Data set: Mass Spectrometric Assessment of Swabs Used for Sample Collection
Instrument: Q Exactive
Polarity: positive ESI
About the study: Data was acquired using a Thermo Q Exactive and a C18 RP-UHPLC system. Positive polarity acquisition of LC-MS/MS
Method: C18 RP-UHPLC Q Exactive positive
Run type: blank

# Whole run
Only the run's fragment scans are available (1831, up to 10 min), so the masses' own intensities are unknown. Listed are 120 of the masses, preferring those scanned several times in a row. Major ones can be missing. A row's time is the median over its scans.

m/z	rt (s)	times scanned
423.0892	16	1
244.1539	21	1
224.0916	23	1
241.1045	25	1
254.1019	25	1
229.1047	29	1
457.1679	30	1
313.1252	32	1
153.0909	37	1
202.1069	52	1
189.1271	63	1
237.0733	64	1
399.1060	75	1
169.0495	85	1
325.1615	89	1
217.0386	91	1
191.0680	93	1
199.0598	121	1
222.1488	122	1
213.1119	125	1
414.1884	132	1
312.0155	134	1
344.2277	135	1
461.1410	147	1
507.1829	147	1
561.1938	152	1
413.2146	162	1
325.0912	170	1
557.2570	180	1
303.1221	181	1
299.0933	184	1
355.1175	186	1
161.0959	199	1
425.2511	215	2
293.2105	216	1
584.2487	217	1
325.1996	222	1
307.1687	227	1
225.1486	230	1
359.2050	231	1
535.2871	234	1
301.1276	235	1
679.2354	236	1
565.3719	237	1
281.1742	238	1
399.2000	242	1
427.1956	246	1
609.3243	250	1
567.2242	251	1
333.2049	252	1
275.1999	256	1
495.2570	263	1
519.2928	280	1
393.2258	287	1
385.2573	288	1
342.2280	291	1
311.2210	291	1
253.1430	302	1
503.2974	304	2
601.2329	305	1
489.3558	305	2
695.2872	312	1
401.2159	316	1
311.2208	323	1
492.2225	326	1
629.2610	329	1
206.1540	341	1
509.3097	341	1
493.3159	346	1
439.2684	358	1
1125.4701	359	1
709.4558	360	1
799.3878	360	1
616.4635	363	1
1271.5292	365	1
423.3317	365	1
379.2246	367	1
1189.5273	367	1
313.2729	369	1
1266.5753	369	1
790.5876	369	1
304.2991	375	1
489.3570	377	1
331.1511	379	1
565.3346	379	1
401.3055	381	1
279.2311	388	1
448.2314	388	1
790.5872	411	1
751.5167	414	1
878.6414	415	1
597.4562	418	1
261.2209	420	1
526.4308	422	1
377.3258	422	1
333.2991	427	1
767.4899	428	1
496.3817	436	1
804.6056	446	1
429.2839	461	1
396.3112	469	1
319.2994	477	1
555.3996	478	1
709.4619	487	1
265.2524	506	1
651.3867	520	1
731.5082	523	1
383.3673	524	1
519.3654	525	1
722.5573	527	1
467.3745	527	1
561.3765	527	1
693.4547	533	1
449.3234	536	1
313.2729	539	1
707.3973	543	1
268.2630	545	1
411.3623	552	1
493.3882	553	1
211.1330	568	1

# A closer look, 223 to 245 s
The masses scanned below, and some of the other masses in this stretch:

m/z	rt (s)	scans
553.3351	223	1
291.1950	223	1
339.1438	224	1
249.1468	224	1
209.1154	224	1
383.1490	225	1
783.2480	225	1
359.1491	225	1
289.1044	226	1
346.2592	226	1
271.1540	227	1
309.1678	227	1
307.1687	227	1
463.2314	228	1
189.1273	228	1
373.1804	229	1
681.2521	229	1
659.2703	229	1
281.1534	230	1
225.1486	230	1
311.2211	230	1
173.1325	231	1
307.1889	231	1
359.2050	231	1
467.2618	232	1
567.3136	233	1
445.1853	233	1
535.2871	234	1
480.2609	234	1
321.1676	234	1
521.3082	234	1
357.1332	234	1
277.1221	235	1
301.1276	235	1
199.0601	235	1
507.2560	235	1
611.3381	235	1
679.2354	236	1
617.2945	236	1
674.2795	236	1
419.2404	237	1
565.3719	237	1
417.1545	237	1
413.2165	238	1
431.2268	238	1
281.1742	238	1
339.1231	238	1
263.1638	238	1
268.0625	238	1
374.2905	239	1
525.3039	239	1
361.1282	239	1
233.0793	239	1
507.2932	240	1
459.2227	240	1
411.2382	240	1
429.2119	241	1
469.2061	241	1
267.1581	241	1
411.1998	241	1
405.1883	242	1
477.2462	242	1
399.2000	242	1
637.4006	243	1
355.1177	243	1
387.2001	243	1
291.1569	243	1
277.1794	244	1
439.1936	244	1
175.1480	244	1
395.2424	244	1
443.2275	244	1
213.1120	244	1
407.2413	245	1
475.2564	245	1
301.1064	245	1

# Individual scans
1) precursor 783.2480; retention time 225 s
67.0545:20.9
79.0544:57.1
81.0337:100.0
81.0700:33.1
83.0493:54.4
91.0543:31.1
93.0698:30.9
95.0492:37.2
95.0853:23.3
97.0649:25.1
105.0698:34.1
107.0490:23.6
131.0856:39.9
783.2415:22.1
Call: Small ions: 131.0856 C10H11+, 107.0490 C7H7O+, 105.0698 C8H9+, 97.0649 C6H9O+, 95.0853 C7H11+, 95.0492 C6H7O+, 93.0698 C7H9+, 91.0543 C7H7+, 83.0493 C5H7O+, 81.0700 C6H9+, 81.0337 C5H5O+, 79.0544 C6H7+, 67.0545 C5H7+. Possible markers: 91.0543 (benzyl or tropylium). Formula: undetermined. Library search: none.

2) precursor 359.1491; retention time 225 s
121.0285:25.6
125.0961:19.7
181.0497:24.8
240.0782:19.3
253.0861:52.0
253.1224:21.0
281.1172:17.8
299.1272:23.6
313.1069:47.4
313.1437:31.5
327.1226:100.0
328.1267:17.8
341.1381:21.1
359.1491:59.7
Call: The ion is C20H23O6+. (p = 1.00).
Peaks:
121.0285 C7H5O2+
181.0497 C9H9O4+ (loss of C11H14O2)
240.0782 C15H12O3+•
253.0861 C16H13O3+ (loss of C4H10O3)
253.1224 C17H17O2+ (loss of C3H6O4)
281.1172 C18H17O3+ (loss of C2H6O3)
299.1272 C18H19O4+ (loss of C2H4O2)
313.1069 C18H17O5+ (loss of C2H6O)
313.1437 C19H21O4+ (loss of CH2O2)
327.1226 C19H19O5+ (loss of CH4O)
341.1381 C20H21O5+ (loss of H2O)
359.1491 C20H23O6+ precursor

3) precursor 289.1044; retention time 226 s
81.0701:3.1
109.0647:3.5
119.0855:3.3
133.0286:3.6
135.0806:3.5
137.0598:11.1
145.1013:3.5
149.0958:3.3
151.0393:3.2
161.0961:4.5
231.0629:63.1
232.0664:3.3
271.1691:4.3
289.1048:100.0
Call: Ion C14H18NaO5+, likely [M+Na]+ of C14H18O5; structure open. (p = 0.95).
Peaks:
81.0701 C6H9+
109.0647 C7H9O+ (loss of C7H9NaO4)
119.0855 C9H11+ (loss of C5H7NaO5)
133.0286 C8H5O2+ (loss of C6H13NaO3)
135.0806 C9H11O+ (loss of C5H7NaO4)
137.0598 C8H9O2+ (loss of C6H9NaO3)
145.1013 C11H13+ (loss of C3H5NaO5)
149.0958 C10H13O+ (loss of C4H5NaO4)
151.0393 C8H7O3+ (loss of C6H11NaO2)
161.0961 C11H13O+ (loss of C3H5NaO4)
231.0629 C11H12NaO4+ (loss of C3H6O)
289.1048 C14H18NaO5+ precursor

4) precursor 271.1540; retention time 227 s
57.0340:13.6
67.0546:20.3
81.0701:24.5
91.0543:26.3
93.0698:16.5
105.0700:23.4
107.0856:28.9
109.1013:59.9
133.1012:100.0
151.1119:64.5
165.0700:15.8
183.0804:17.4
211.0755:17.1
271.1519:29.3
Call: The ion is C14H23O5+. (p = 0.99).
Peaks:
57.0340 C3H5O+
67.0546 C5H7+
81.0701 C6H9+ (loss of C8H14O5)
91.0543 C7H7+ (loss of C7H16O5)
93.0698 C7H9+ (loss of C7H14O5)
105.0700 C8H9+ (loss of C6H14O5)
107.0856 C8H11+ (loss of C6H12O5)
109.1013 C8H13+ (loss of C6H10O5)
151.1119 C10H15O+ (loss of C4H8O4)
183.0804 C13H11O+
271.1519 C14H23O5+ precursor

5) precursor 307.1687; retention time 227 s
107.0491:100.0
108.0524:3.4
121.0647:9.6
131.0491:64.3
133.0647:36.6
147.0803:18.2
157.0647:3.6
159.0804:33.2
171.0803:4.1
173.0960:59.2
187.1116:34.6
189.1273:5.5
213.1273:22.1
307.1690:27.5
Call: The ion is C21H23O2+. (p = 0.98).
Peaks:
107.0491 C7H7O+
121.0647 C8H9O+ (loss of C13H14O)
131.0491 C9H7O+ (loss of C12H16O)
133.0647 C9H9O+ (loss of C12H14O)
147.0803 C10H11O+ (loss of C11H12O)
159.0804 C11H11O+ (loss of C10H12O)
171.0803 C12H11O+ (loss of C9H12O)
173.0960 C12H13O+ (loss of C9H10O)
187.1116 C13H15O+ (loss of C8H8O)
189.1273 C13H17O+ (loss of C8H6O)
213.1273 C15H17O+ (loss of C6H6O)
307.1690 C21H23O2+ precursor

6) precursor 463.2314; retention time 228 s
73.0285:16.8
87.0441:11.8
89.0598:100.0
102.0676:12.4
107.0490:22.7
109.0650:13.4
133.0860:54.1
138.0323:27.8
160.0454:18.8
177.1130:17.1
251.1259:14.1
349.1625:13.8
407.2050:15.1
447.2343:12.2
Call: Tentatively OCC1OC(OC(CCCCc2ccc(O)cc2)CCc2ccc(O)cc2)C(O)C(O)C1O or a related isomer (C25H34O8, [M+H]+). This scan alone may not settle the call. (p = 0.59).
Peaks:
73.0285 C3H5O2+
87.0441 C4H7O2+
89.0598 C4H9O2+
107.0490 C7H7O+
109.0650 C7H9O+
177.1130 C8H17O4+
407.2050 C22H31O7+ (loss of C3H4O)

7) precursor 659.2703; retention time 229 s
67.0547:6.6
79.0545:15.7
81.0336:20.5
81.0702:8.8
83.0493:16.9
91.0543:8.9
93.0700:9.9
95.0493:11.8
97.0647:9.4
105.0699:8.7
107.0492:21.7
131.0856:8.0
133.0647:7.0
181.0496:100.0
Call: Tentative formulas, best first: C34H43O13+ 0.56; C35H39N4O9+ 0.09. If right, neutral C34H42O13, [M+H]+. Under C34H43O13+: assigned ions: 181.0496 C9H9O4+, 133.0647 C9H9O+, 131.0856 C10H11+, 107.0492 C7H7O+, 105.0699 C8H9+, 97.0647 C6H9O+, 95.0493 C6H7O+, 93.0700 C7H9+, 91.0543 C7H7+, 83.0493 C5H7O+, 81.0702 C6H9+, 81.0336 C5H5O+, 79.0545 C6H7+, 67.0547 C5H7+. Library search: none.

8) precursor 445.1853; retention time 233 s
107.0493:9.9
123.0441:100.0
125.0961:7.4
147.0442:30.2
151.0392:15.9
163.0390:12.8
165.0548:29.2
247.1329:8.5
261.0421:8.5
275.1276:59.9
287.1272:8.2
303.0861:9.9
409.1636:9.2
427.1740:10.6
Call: The ion is C24H29O8+. (p = 0.98).
Peaks:
107.0493 C7H7O+
123.0441 C7H7O2+
147.0442 C9H7O2+
151.0392 C8H7O3+
163.0390 C9H7O3+
165.0548 C9H9O3+
247.1329 C15H19O3+ (loss of C9H10O5)
275.1276 C16H19O4+ (loss of C8H10O4)
287.1272 C17H19O4+ (loss of C7H10O4)
303.0861 C16H15O6+ (loss of C8H14O2)
409.1636 C24H25O6+ (loss of 2 H2O)
427.1740 C24H27O7+ (loss of H2O)

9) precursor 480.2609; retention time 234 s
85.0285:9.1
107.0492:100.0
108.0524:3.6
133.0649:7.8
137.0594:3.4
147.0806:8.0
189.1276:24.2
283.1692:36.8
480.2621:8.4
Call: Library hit: 2-[1,7-bis(4-hydroxyphenyl)heptan-3-yloxy]-6-(hydroxymethyl)oxane-3,4,5-triol; C25H34O8; [M+NH4]+; OCC1OC(OC(CCCCc2ccc(O)cc2)CCc2ccc(O)cc2)C(O)C(O)C1O. Stereochemistry is not determined. (Phenylpropanoids and polyketides / Diarylheptanoids).
Peaks:
85.0285 C4H5O2+
107.0492 C7H7O+
133.0649 C9H9O+
147.0806 C10H11O+
189.1276 C13H17O+
283.1692 C19H23O2+ (loss of C6H15NO6)
480.2621 C25H38NO8+ precursor

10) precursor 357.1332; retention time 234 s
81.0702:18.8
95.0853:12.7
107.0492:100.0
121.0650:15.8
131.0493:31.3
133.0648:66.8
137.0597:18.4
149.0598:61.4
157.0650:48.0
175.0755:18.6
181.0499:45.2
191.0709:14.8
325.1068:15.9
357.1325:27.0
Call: Tentative composition C20H21O6+. (p = 0.80).
Peaks:
81.0702 C6H9+
95.0853 C7H11+
107.0492 C7H7O+
121.0650 C8H9O+
131.0493 C9H7O+
133.0648 C9H9O+
137.0597 C8H9O2+
149.0598 C9H9O2+
157.0650 C11H9O+
175.0755 C11H11O2+ (loss of C9H10O4)
181.0499 C9H9O4+ (loss of C11H12O2)
191.0709 C11H11O3+ (loss of C9H10O3)
325.1068 C19H17O5+ (loss of CH4O)
357.1325 C20H21O6+ precursor

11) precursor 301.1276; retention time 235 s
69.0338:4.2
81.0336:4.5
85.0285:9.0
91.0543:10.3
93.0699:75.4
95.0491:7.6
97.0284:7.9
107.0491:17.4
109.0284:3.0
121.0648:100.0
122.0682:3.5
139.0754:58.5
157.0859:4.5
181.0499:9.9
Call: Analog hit: Bartsioside | OCC1=CCC2C=COC(OC3OC(CO)C(O)C(O)C3O)C12 | [M+H-H2O]+ | delta -12.0000 | -C. That gives C14H21O7+. Treat the relationship as a lead only.
Peaks:
69.0338 C4H5O+
81.0336 C5H5O+
85.0285 C4H5O2+
91.0543 C7H7+
93.0699 C7H9+
95.0491 C6H7O+
97.0284 C5H5O2+
107.0491 C7H7O+ (loss of C7H14O6)
121.0648 C8H9O+ (loss of C6H12O6)
139.0754 C8H11O2+ (loss of C6H10O5)

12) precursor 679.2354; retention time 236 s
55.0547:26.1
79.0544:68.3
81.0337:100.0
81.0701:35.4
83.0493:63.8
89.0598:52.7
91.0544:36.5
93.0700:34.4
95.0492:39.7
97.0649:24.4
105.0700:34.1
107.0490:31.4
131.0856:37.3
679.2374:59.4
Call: Small ions: 131.0856 C10H11+, 107.0490 C7H7O+, 105.0700 C8H9+, 97.0649 C6H9O+, 95.0492 C6H7O+, 93.0700 C7H9+, 91.0544 C7H7+, 89.0598 C4H9O2+, 83.0493 C5H7O+, 81.0701 C6H9+, 81.0337 C5H5O+, 79.0544 C6H7+, 55.0547 C4H7+. Possible markers: 91.0544 (benzyl or tropylium), 89.0598 (polyethylene glycol unit). Tentative formulas, best first: C29H44O16P+ 0.38; C34H40NaO13+ 0.15; C36H39O13+ 0.10. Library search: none.

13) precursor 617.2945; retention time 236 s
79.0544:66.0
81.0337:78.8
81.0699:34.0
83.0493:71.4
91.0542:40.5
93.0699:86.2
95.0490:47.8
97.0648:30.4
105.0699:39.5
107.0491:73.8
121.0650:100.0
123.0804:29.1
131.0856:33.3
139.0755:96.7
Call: Tentative formulas, best first: C33H45O11+ 0.76. If right, neutral C33H44O11, [M+H]+. Under C33H45O11+: assigned product ions: 139.0755 C8H11O2+, 131.0856 C10H11+, 121.0650 C8H9O+, 107.0491 C7H7O+, 105.0699 C8H9+, 97.0648 C6H9O+, 95.0490 C6H7O+, 93.0699 C7H9+, 91.0542 C7H7+, 83.0493 C5H7O+, 81.0699 C6H9+, 81.0337 C5H5O+, 79.0544 C6H7+. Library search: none. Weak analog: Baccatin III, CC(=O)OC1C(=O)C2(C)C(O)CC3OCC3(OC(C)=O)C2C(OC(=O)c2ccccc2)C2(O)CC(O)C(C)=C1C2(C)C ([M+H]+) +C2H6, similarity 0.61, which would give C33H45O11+.

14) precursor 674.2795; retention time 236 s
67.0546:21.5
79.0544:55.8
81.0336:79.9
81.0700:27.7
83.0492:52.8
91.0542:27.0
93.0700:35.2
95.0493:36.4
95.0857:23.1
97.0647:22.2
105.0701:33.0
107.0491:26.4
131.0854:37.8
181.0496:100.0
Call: Tentative formulas, best first: C34H44NO13+ 0.51. If right, neutral C34H40O13, [M+NH4]+. Under C34H44NO13+: assigned ions: 181.0496 C9H9O4+, 131.0854 C10H11+, 107.0491 C7H7O+, 105.0701 C8H9+, 97.0647 C6H9O+, 95.0857 C7H11+, 95.0493 C6H7O+, 93.0700 C7H9+, 91.0542 C7H7+, 83.0492 C5H7O+, 81.0700 C6H9+, 81.0336 C5H5O+, 79.0544 C6H7+, 67.0546 C5H7+. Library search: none.

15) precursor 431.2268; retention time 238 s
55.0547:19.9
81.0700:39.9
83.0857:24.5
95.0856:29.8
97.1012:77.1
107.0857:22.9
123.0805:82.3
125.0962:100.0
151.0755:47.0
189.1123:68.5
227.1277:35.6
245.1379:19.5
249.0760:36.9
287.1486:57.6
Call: Tentative composition C21H35O9+.
Peaks:
55.0547 C4H7+
81.0700 C6H9+
83.0857 C6H11+
95.0856 C7H11+
97.1012 C7H13+
107.0857 C8H11+
151.0755 C9H11O2+
189.1123 C9H17O4+
227.1277 C12H19O4+
245.1379 C12H21O5+ (loss of C9H14O4)
287.1486 C14H23O6+ (loss of C7H12O3)

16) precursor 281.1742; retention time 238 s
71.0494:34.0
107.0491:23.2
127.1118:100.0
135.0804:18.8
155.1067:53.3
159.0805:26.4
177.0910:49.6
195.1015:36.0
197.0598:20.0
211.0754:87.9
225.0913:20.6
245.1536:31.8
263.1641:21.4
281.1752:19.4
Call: Ion C16H25O4+, likely [M+H]+ of C16H24O4; structure open. (p = 0.82).
Peaks:
71.0494 C4H7O+
107.0491 C7H7O+ (loss of C9H18O3)
127.1118 C8H15O+ (loss of C8H10O3)
135.0804 C9H11O+ (loss of C7H14O3)
155.1067 C9H15O2+ (loss of C7H10O2)
177.0910 C11H13O2+ (loss of C5H12O2)
195.1015 C11H15O3+ (loss of C5H10O)
245.1536 C16H21O2+ (loss of 2 H2O)
263.1641 C16H23O3+ (loss of H2O)
281.1752 C16H25O4+ precursor

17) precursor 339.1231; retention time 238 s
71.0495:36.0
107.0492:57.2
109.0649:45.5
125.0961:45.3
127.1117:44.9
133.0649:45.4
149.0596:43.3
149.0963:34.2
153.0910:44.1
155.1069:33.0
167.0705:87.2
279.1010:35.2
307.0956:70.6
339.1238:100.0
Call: Tentative composition C20H19O5+. (p = 0.63).
Peaks:
71.0495 C4H7O+
107.0492 C7H7O+
109.0649 C7H9O+
133.0649 C9H9O+
149.0596 C9H9O2+ (loss of C11H10O3)
149.0963 C10H13O+ (loss of C10H6O4)
153.0910 C9H13O2+ (loss of C11H6O3)
167.0705 C9H11O3+ (loss of C11H8O2)
279.1010 C18H15O3+ (loss of C2H4O2)
307.0956 C19H15O4+ (loss of CH4O)
339.1238 C20H19O5+ precursor

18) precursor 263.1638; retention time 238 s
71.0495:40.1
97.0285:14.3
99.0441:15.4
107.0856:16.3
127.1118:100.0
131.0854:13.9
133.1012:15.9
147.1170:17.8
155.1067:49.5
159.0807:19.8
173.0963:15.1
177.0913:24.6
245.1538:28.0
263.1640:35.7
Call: Comes out with scan 16, and together they fit one molecule, C16H24O4, as [M+H]+ there and [M+H-H2O]+ here. The ion is then C16H23O3+.
Peaks:
71.0495 C4H7O+ (loss of C12H16O2)
97.0285 C5H5O2+ (loss of C11H18O)
99.0441 C5H7O2+ (loss of C11H16O)
107.0856 C8H11+ (loss of C8H12O3)
127.1118 C8H15O+ (loss of C8H8O2)
131.0854 C10H11+ (loss of C6H12O3)
147.1170 C11H15+ (loss of C5H8O3)
155.1067 C9H15O2+ (loss of C7H8O)
159.0807 C11H11O+ (loss of C5H12O2)
173.0963 C12H13O+ (loss of C4H10O2)
177.0913 C11H13O2+ (loss of C5H10O)
245.1538 C16H21O2+ (loss of H2O)
263.1640 C16H23O3+ precursor

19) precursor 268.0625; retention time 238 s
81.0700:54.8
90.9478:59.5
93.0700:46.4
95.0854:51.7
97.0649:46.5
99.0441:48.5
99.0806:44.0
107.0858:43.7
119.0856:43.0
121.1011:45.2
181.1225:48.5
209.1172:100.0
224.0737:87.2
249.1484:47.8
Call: Precursor loses CO2 to 224.0737. Small ions: 119.0856 C9H11+, 107.0858 C8H11+, 99.0806 C6H11O+, 99.0441 C5H7O2+, 97.0649 C6H9O+, 95.0854 C7H11+, 93.0700 C7H9+, 81.0700 C6H9+. Formula: undetermined. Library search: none.

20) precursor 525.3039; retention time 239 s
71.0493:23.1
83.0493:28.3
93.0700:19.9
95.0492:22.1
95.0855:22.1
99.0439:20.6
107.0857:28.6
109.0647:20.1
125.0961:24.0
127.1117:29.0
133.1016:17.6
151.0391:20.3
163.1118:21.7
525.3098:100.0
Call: Small ions: 163.1118 C11H15O+, 127.1117 C8H15O+, 109.0647 C7H9O+, 107.0857 C8H11+, 99.0439 C5H7O2+, 95.0855 C7H11+, 95.0492 C6H7O+, 93.0700 C7H9+, 83.0493 C5H7O+, 71.0493 C4H7O+. Tentative formulas, best first: C28H45O9+ 0.42. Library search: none. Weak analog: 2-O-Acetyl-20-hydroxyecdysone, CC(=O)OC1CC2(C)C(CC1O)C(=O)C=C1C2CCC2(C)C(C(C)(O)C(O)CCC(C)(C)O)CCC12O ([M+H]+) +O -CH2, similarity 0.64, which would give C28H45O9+.

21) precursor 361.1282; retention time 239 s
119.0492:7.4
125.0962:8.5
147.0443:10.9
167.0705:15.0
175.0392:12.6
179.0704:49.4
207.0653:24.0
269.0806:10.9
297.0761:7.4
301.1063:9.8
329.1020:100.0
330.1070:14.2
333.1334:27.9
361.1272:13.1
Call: Ion C19H21O7+, likely [M+H]+ of C19H20O7; structure open. (p = 0.76).
Peaks:
119.0492 C8H7O+
147.0443 C9H7O2+
167.0705 C9H11O3+ (loss of C10H10O4)
175.0392 C10H7O3+ (loss of C9H14O4)
179.0704 C10H11O3+ (loss of C9H10O4)
207.0653 C11H11O4+ (loss of C8H10O3)
269.0806 C16H13O4+ (loss of C3H8O3)
297.0761 C17H13O5+
301.1063 C17H17O5+ (loss of C2H4O2)
329.1020 C18H17O6+ (loss of CH4O)
333.1334 C18H21O6+ (loss of CO)
361.1272 C19H21O7+ precursor

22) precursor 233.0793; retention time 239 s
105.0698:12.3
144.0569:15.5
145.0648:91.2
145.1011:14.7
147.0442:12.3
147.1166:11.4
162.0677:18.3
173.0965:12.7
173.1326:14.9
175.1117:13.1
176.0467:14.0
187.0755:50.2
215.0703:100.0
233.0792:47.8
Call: Ion C13H13O4+, likely [M+H]+ of C13H12O4; structure open. (p = 0.92).
Peaks:
105.0698 C8H9+ (loss of C5H4O4)
144.0569 C10H8O+•
145.0648 C10H9O+ (loss of C3H4O3)
145.1011 C11H13+ (loss of C2O4)
147.0442 C9H7O2+ (loss of C4H6O2)
162.0677 C10H10O2+•
176.0467 C10H8O3+•
187.0755 C12H11O2+ (loss of CH2O2)
215.0703 C13H11O3+ (loss of H2O)
233.0792 C13H13O4+ precursor

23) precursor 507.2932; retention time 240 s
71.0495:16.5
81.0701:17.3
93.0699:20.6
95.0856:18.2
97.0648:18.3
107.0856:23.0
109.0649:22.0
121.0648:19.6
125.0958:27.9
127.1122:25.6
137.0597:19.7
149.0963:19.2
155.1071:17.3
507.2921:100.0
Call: Small ions: 155.1071 C9H15O2+, 149.0963 C10H13O+, 127.1122 C8H15O+, 121.0648 C8H9O+, 109.0649 C7H9O+, 107.0856 C8H11+, 97.0648 C6H9O+, 95.0856 C7H11+, 93.0699 C7H9+, 81.0701 C6H9+, 71.0495 C4H7O+. Tentative formulas, best first: C28H43O8+ 0.20. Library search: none.

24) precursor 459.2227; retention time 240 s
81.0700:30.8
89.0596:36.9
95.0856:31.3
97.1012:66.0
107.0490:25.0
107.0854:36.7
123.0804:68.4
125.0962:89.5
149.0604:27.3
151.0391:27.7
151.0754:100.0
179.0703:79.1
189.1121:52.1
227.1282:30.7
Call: Ion C22H35O10+, likely [M+H]+ of C22H34O10; structure open. (p = 0.82).
Peaks:
81.0700 C6H9+
89.0596 C4H9O2+
95.0856 C7H11+
97.1012 C7H13+
107.0490 C7H7O+
107.0854 C8H11+
149.0604 C9H9O2+
151.0391 C8H7O3+
151.0754 C9H11O2+
179.0703 C10H11O3+
189.1121 C9H17O4+
227.1282 C12H19O4+

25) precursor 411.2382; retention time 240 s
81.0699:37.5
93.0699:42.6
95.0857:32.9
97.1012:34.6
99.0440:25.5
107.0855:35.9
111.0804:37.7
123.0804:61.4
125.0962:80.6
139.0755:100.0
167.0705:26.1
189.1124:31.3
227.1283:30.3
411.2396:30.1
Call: Tentative formulas, best first: C22H35O7+ 0.57. Under C22H35O7+: peaks explained: 227.1283 C12H19O4+, 189.1124 C9H17O4+, 167.0705 C9H11O3+, 139.0755 C8H11O2+, 111.0804 C7H11O+, 107.0855 C8H11+, 99.0440 C5H7O2+, 97.1012 C7H13+, 95.0857 C7H11+, 93.0699 C7H9+, 81.0699 C6H9+. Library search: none.

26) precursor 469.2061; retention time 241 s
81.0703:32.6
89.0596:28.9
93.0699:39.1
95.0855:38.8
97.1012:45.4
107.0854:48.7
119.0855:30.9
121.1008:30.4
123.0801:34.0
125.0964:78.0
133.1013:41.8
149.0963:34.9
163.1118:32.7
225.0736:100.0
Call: Small ions: 163.1118 C11H15O+, 149.0963 C10H13O+, 119.0855 C9H11+, 107.0854 C8H11+, 97.1012 C7H13+, 95.0855 C7H11+, 93.0699 C7H9+, 89.0596 C4H9O2+, 81.0703 C6H9+. Possible markers: 89.0596 (polyethylene glycol unit). Formula: undetermined. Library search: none.

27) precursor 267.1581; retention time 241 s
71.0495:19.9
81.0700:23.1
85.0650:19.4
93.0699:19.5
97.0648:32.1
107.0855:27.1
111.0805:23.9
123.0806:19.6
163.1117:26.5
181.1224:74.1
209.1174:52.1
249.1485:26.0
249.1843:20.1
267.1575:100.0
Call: Precursor loses H2O to 249.1485. Tentative formulas, best first: C15H23O4+ 0.89. Under C15H23O4+: fragments: 249.1485 C15H21O3+, 209.1174 C12H17O3+, 181.1224 C11H17O2+, 163.1117 C11H15O+, 111.0805 C7H11O+, 107.0855 C8H11+, 97.0648 C6H9O+, 93.0699 C7H9+, 85.0650 C5H9O+, 81.0700 C6H9+, 71.0495 C4H7O+. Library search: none.

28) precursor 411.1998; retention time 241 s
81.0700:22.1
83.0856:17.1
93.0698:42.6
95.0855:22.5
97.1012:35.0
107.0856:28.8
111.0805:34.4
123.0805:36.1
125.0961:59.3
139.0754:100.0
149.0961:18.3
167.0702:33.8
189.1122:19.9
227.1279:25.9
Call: Tentative composition C21H31O8+. (p = 0.81).
Peaks:
81.0700 C6H9+
83.0856 C6H11+
93.0698 C7H9+
95.0855 C7H11+
97.1012 C7H13+
107.0856 C8H11+
111.0805 C7H11O+
139.0754 C8H11O2+
149.0961 C10H13O+
167.0702 C9H11O3+
189.1122 C9H17O4+
227.1279 C12H19O4+ (loss of C9H12O4)

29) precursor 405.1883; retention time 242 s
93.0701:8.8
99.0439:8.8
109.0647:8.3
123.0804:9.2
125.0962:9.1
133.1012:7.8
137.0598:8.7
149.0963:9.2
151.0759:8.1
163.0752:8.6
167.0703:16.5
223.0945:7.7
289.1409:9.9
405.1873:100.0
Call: Tentative composition C20H30NaO7+. (p = 0.84).
Peaks:
93.0701 C7H9+
99.0439 C5H7O2+
109.0647 C7H9O+
137.0598 C8H9O2+
149.0963 C10H13O+
151.0759 C9H11O2+
163.0752 C10H11O2+
167.0703 C9H11O3+
223.0945 C10H16NaO4+ (loss of C10H14O3)
289.1409 C15H22NaO4+ (loss of C5H8O3)
405.1873 C20H30NaO7+ precursor

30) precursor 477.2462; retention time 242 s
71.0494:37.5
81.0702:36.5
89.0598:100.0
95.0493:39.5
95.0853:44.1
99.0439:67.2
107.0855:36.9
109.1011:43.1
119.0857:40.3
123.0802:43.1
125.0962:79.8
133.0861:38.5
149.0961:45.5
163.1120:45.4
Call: Small ions: 163.1120 C11H15O+, 149.0961 C10H13O+, 119.0857 C9H11+, 109.1011 C8H13+, 107.0855 C8H11+, 99.0439 C5H7O2+, 95.0853 C7H11+, 95.0493 C6H7O+, 89.0598 C4H9O2+, 81.0702 C6H9+, 71.0494 C4H7O+. Possible markers: 89.0598 (polyethylene glycol unit). Tentative formulas, best first: C26H37O8+ 0.32. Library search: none. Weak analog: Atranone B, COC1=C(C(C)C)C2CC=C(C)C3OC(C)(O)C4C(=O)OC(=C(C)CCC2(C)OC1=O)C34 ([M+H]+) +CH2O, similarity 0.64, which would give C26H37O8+.

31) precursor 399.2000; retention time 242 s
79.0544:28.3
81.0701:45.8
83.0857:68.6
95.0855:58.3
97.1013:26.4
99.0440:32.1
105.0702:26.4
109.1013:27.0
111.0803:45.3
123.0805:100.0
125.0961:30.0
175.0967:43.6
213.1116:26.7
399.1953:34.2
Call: Tentative composition C20H31O8+. (p = 0.78).
Peaks:
79.0544 C6H7+
81.0701 C6H9+
83.0857 C6H11+
95.0855 C7H11+
97.1013 C7H13+
99.0440 C5H7O2+
105.0702 C8H9+
109.1013 C8H13+
111.0803 C7H11O+
175.0967 C8H15O4+
213.1116 C11H17O4+ (loss of C9H14O4)

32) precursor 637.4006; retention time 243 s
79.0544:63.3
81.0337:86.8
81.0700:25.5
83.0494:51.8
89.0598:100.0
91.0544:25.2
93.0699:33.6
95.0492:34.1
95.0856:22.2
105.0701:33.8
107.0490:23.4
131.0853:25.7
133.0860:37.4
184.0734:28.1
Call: Small ions: 131.0853 C10H11+, 107.0490 C7H7O+, 105.0701 C8H9+, 95.0856 C7H11+, 95.0492 C6H7O+, 93.0699 C7H9+, 91.0544 C7H7+, 89.0598 C4H9O2+, 83.0494 C5H7O+, 81.0700 C6H9+, 81.0337 C5H5O+, 79.0544 C6H7+. Possible markers: 91.0544 (benzyl or tropylium), 89.0598 (polyethylene glycol unit). Formula: undetermined. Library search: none.

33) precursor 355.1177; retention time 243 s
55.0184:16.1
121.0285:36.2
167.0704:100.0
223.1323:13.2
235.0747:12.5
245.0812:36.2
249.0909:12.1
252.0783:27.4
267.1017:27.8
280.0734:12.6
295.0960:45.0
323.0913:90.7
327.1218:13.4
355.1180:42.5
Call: The ion is C20H19O6+. (p = 0.91).
Peaks:
55.0184 C3H3O+
121.0285 C7H5O2+
167.0704 C9H11O3+ (loss of C11H8O3)
235.0747 C16H11O2+ (loss of C4H8O4)
245.0812 C14H13O4+ (loss of C6H6O2)
249.0909 C17H13O2+ (loss of C3H6O4)
252.0783 C16H12O3+•
267.1017 C17H15O3+ (loss of C3H4O3)
280.0734 C17H12O4+•
295.0960 C18H15O4+ (loss of C2H4O2)
323.0913 C19H15O5+ (loss of CH4O)
327.1218 C19H19O5+ (loss of CO)
355.1180 C20H19O6+ precursor

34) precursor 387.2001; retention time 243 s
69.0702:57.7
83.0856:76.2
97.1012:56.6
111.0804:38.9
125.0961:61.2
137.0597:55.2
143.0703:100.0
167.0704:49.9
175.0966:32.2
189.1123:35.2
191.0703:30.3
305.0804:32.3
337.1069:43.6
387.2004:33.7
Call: Ion C19H31O8+, likely [M+H]+ of C19H30O8; structure open. (p = 0.77).
Peaks:
69.0702 C5H9+
83.0856 C6H11+
97.1012 C7H13+
111.0804 C7H11O+
137.0597 C8H9O2+
143.0703 C7H11O3+
167.0704 C9H11O3+
175.0966 C8H15O4+
189.1123 C9H17O4+ (loss of C10H14O4)
191.0703 C11H11O3+
387.2004 C19H31O8+ precursor

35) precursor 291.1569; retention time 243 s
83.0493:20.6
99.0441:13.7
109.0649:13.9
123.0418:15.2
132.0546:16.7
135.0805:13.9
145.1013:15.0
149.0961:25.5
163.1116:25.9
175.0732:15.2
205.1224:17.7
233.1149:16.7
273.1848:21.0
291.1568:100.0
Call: Tentative composition C15H24NaO4+. (p = 0.54).
Peaks:
83.0493 C5H7O+
99.0441 C5H7O2+ (loss of C10H17NaO2)
109.0649 C7H9O+ (loss of C8H15NaO3)
123.0418 C5H8NaO2+ (loss of C10H16O2)
135.0805 C9H11O+ (loss of C6H13NaO3)
145.1013 C11H13+
149.0961 C10H13O+ (loss of C5H11NaO3)
163.1116 C11H15O+ (loss of C4H9NaO3)
175.0732 C9H12NaO2+ (loss of C6H12O2)
205.1224 C13H17O2+
233.1149 C12H18NaO3+ (loss of C3H6O)
291.1568 C15H24NaO4+ precursor

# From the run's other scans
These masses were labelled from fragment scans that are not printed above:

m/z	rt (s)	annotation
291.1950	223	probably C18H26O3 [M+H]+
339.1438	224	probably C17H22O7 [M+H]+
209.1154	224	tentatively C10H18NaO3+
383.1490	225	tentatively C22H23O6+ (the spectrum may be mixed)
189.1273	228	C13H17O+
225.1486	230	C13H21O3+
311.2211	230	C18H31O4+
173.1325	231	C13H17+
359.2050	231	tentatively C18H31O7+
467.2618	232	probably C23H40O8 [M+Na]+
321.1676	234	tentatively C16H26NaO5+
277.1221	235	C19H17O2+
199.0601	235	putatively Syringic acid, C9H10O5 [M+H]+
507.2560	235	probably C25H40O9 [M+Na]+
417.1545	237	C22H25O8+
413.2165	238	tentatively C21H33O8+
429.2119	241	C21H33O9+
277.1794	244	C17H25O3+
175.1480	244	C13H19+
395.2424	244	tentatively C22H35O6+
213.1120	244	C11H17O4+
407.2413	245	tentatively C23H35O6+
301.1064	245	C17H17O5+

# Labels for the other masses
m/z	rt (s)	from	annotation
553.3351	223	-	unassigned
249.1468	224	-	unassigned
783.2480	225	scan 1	unassigned
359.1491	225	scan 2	C20H23O6+
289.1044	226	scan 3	probably C14H18O5 [M+Na]+
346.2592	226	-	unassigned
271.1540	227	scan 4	C14H23O5+
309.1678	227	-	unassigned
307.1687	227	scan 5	C21H23O2+
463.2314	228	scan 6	tentatively OCC1OC(OC(CCCCc2ccc(O)cc2)CCc2ccc(O)cc2)C(O)C(O)C1O or an isomer, C25H34O8 [M+H]+
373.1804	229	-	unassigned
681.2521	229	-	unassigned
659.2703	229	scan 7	unassigned
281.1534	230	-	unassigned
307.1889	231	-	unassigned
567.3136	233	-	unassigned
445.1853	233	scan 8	C24H29O8+
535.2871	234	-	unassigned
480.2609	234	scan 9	putatively 2-[1,7-bis(4-hydroxyphenyl)heptan-3-yloxy]-6-(hydroxymethyl)oxane-3,4,5-triol or an isomer, C25H34O8 [M+NH4]+
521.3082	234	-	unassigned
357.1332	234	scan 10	tentatively C20H21O6+
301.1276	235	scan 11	C14H21O7+
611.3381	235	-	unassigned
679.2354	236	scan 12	unassigned
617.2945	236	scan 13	unassigned
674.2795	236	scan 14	unassigned
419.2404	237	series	likely an ethoxylated polymer, in a series 44.026 Da apart in neutral mass
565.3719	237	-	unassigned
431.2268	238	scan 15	tentatively C21H35O9+
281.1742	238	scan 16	probably C16H24O4 [M+H]+
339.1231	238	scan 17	tentatively C20H19O5+
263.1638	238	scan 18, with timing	probably [M+H-H2O]+ of the molecule that gives 281.1742 (C16H24O4)
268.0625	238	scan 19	unassigned
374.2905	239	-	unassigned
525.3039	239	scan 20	unassigned
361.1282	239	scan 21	probably C19H20O7 [M+H]+
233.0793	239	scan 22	probably C13H12O4 [M+H]+
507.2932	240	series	likely an ethoxylated polymer, in a series 44.026 Da apart in neutral mass
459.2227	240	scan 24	probably C22H34O10 [M+H]+
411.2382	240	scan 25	unassigned
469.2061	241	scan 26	unassigned
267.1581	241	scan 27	unassigned
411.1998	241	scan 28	tentatively C21H31O8+
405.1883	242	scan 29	tentatively C20H30NaO7+
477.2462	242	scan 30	unassigned
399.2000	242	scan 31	tentatively C20H31O8+
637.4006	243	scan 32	unassigned
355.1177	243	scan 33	C20H19O6+
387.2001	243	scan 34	probably C19H30O8 [M+H]+
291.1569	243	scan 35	tentatively C15H24NaO4+
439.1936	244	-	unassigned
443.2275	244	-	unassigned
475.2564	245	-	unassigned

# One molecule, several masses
- At 238 s, 2 masses probably come from one molecule, C16H24O4: 281.1742 [M+H]+ and 263.1638 [M+H-H2O]+.